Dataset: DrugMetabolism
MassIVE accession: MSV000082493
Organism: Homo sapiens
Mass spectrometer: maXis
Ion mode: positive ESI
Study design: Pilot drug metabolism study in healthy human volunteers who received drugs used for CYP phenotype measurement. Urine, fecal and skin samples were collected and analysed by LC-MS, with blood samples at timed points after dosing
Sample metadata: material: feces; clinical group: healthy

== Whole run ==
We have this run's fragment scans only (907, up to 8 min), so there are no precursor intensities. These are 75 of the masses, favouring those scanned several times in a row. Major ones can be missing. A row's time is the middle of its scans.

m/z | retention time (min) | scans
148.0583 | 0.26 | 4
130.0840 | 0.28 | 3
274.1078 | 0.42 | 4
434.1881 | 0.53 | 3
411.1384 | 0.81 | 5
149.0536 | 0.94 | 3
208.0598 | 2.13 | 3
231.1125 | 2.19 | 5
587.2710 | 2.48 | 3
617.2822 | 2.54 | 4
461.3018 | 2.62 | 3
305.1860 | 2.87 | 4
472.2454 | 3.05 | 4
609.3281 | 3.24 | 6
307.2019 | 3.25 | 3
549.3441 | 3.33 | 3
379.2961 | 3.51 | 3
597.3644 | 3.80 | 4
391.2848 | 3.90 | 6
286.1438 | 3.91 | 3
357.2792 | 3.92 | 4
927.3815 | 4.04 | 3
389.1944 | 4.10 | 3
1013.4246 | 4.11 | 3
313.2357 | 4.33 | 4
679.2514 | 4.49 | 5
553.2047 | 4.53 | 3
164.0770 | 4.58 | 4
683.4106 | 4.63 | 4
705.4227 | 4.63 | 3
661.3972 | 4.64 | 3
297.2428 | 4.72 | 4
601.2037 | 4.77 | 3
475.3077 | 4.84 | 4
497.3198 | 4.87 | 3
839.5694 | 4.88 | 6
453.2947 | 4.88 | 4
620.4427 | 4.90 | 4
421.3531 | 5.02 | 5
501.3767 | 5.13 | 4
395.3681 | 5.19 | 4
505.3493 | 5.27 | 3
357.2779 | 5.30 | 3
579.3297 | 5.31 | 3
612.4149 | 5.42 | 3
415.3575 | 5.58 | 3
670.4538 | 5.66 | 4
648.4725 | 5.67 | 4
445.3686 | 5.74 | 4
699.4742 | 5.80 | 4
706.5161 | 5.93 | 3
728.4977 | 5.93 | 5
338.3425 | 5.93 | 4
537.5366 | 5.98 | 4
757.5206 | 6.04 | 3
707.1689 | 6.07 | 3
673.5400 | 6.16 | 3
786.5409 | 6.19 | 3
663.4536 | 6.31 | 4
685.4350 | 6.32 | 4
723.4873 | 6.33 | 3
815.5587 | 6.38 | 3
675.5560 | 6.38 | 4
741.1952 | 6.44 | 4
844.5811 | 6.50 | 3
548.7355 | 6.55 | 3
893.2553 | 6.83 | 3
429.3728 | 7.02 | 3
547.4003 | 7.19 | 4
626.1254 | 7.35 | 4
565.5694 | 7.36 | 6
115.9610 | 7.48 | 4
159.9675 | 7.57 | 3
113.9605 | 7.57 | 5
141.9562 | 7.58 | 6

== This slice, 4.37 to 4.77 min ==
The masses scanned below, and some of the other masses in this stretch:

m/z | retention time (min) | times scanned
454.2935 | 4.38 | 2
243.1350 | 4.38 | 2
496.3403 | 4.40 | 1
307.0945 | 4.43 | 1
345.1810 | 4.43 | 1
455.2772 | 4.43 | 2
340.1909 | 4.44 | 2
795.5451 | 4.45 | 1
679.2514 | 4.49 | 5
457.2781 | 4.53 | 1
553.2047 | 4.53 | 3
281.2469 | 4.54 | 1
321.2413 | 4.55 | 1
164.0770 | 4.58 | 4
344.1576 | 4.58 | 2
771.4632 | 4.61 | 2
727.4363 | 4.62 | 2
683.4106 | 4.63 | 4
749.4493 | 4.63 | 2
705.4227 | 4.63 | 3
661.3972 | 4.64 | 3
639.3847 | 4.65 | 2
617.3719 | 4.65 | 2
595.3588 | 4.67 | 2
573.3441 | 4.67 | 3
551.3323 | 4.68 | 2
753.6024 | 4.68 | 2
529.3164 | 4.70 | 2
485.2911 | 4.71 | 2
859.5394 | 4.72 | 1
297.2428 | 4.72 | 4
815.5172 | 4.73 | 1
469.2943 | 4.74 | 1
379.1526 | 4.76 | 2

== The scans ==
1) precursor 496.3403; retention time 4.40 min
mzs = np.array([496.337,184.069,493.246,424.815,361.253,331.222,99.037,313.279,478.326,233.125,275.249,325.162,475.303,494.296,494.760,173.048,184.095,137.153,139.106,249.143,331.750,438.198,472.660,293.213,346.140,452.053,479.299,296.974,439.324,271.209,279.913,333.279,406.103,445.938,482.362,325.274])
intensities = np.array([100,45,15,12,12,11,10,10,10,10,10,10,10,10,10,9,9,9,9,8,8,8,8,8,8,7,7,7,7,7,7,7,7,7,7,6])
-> Ion formula probably C24H51NO7P+.

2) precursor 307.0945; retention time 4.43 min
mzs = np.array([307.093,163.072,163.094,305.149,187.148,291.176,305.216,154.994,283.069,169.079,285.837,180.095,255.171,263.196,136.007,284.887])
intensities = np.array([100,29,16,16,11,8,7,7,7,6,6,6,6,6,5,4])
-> Ion formula probably C17H16NaO4+. This scan alone may not settle the call.

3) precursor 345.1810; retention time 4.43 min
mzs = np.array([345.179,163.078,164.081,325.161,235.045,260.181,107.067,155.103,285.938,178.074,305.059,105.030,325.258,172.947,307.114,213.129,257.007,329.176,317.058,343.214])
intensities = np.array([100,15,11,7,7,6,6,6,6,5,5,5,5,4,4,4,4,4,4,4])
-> Ion formula probably C19H25N2O4+. This scan alone may not settle the call.

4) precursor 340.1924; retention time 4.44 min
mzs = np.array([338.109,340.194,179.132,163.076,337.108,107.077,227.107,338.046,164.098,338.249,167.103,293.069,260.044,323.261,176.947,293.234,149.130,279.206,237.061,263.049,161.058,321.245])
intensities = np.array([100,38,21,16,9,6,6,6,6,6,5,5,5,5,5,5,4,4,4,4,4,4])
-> Ion formula probably C21H26NO3+. This scan alone may not settle the call.

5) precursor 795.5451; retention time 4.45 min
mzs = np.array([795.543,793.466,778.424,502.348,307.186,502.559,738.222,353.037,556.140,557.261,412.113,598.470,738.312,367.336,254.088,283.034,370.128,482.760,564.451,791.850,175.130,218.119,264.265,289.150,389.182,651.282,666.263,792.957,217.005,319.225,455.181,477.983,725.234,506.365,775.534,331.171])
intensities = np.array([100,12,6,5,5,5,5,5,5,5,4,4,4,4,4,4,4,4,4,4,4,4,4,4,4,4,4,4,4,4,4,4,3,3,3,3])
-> Ion formula probably C39H80NaO14+. This ion alone may not settle the call.

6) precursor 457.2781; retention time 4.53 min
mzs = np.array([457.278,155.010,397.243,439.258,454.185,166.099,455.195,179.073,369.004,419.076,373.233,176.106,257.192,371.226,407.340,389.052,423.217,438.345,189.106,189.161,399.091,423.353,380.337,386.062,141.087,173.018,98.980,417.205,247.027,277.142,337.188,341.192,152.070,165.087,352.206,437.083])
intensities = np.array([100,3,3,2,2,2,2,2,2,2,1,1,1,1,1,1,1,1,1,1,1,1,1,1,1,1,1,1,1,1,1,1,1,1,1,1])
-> Ion formula probably C22H42NaO8+. This ion alone may not settle the call.

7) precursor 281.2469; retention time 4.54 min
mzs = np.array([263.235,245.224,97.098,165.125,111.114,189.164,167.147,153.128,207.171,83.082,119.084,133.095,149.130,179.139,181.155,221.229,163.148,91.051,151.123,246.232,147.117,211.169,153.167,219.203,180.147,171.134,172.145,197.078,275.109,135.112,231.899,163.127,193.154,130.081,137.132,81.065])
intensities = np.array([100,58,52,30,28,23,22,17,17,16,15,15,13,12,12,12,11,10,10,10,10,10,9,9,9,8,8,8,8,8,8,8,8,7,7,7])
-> Composition C18H33O2+; not identified further. Some main peaks are unassigned, so the spectrum may be mixed.

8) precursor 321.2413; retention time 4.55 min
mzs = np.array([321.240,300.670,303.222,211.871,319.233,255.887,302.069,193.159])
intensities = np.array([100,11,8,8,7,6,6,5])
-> Composition C20H33O3+; not identified further. This scan alone may not settle the call.

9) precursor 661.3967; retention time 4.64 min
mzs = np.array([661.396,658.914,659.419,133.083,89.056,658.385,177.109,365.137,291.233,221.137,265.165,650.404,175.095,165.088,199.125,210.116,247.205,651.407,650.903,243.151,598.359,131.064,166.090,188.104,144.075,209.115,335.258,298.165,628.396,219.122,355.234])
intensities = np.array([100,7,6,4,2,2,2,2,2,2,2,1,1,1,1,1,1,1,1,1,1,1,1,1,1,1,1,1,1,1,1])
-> Ion formula probably C30H61O15+.

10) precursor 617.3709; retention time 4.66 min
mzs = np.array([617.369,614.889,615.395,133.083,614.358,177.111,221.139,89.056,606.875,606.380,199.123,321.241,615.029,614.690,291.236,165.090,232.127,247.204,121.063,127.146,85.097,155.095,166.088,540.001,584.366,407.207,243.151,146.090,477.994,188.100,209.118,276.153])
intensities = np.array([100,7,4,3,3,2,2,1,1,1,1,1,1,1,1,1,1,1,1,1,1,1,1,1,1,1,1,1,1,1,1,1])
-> Ion formula probably C28H57O14+. This scan alone may not settle the call.

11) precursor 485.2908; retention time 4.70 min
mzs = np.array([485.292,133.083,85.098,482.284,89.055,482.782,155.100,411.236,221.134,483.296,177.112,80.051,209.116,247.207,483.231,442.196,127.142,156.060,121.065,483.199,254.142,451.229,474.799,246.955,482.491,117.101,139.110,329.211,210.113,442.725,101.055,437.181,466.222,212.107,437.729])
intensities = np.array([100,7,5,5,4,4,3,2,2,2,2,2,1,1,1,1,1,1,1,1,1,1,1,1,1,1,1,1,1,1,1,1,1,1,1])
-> Small ions: 117.101 C5H13N2O+, 80.051 C5H6N+.

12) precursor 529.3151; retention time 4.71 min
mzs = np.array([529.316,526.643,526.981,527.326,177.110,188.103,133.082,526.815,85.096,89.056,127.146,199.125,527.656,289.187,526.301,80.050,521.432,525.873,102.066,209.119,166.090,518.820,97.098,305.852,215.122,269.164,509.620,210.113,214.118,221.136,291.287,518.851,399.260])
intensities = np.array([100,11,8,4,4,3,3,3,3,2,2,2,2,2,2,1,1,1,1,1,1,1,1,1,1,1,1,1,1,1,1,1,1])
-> Small ions: 127.146 C9H19+, 80.050 C5H6N+.

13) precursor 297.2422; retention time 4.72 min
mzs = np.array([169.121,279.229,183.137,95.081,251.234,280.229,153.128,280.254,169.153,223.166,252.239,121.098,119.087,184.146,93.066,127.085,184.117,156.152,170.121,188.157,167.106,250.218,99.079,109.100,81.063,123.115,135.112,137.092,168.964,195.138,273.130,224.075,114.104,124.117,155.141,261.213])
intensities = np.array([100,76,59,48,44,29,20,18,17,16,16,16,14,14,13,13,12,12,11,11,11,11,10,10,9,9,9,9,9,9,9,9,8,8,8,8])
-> Ion formula probably C18H33O3+.
Peaks: 99.079: C6H11O+; 109.100: C8H13+; 123.115: C9H15+; 153.128: C10H17O+; 155.141: C10H19O+; 167.106: C10H15O2+; 169.121: C10H17O2+; 183.137: C11H19O2+; 195.138: C12H19O2+; 251.234: C17H31O+ loss of CH2O2; 279.229: C18H31O2+ loss of H2O

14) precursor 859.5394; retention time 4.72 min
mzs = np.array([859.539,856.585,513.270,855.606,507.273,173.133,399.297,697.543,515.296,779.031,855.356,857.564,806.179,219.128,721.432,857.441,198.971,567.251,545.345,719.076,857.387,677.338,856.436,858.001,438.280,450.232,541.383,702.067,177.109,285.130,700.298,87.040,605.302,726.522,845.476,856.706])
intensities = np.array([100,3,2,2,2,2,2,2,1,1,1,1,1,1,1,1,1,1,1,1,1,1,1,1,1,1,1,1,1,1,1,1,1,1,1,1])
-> Ion formula probably C43H80NaO15+. This scan alone may not settle the call.

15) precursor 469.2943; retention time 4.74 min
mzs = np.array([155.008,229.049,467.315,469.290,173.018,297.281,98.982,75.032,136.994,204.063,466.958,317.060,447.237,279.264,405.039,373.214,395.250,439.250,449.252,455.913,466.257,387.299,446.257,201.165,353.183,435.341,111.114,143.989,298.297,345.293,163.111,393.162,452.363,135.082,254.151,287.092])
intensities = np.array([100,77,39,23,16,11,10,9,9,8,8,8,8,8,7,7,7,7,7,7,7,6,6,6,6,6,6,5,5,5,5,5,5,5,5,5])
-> Composition C22H46O8P+; not identified further. This scan alone may not settle the call.

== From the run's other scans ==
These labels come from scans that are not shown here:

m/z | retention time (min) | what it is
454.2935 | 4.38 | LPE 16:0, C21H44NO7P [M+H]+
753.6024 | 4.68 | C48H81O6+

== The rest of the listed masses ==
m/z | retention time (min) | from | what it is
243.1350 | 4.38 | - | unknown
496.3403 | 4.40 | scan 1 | tentatively C24H51NO7P+
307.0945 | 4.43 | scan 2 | tentatively C17H16NaO4+
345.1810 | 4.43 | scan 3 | tentatively C19H25N2O4+
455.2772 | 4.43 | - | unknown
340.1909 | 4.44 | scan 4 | tentatively C21H26NO3+
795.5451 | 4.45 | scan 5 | tentatively C39H80NaO14+
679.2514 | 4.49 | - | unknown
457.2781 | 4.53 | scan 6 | tentatively C22H42NaO8+
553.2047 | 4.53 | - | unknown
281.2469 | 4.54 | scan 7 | probably C18H33O2+ (the spectrum may be mixed)
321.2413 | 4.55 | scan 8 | probably C20H33O3+
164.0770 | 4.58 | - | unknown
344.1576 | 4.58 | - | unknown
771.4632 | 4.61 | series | likely an ethoxylated polymer, one of a series 44.026 Da apart in neutral mass
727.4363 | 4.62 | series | likely an ethoxylated polymer, one of a series 44.026 Da apart in neutral mass
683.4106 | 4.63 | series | likely an ethoxylated polymer, one of a series 44.026 Da apart in neutral mass
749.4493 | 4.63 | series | likely an ethoxylated polymer, one of a series 44.026 Da apart in neutral mass
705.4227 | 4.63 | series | likely an ethoxylated polymer, one of a series 44.026 Da apart in neutral mass
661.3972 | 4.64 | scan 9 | tentatively C30H61O15+, in a PEG-type series, so probably a contaminant
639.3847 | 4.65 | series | likely an ethoxylated polymer, one of a series 44.026 Da apart in neutral mass
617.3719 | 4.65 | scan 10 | tentatively C28H57O14+, in a PEG-type series, so probably a contaminant
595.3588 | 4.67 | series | likely an ethoxylated polymer, one of a series 44.026 Da apart in neutral mass
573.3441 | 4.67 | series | likely an ethoxylated polymer, one of a series 44.026 Da apart in neutral mass
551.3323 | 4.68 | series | likely an ethoxylated polymer, one of a series 44.026 Da apart in neutral mass
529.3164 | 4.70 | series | likely an ethoxylated polymer, one of a series 44.026 Da apart in neutral mass
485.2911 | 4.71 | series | likely an ethoxylated polymer, one of a series 44.026 Da apart in neutral mass
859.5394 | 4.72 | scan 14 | tentatively C43H80NaO15+
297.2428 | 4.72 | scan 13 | tentatively C18H33O3+
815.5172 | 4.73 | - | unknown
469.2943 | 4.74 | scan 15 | probably C22H46O8P+
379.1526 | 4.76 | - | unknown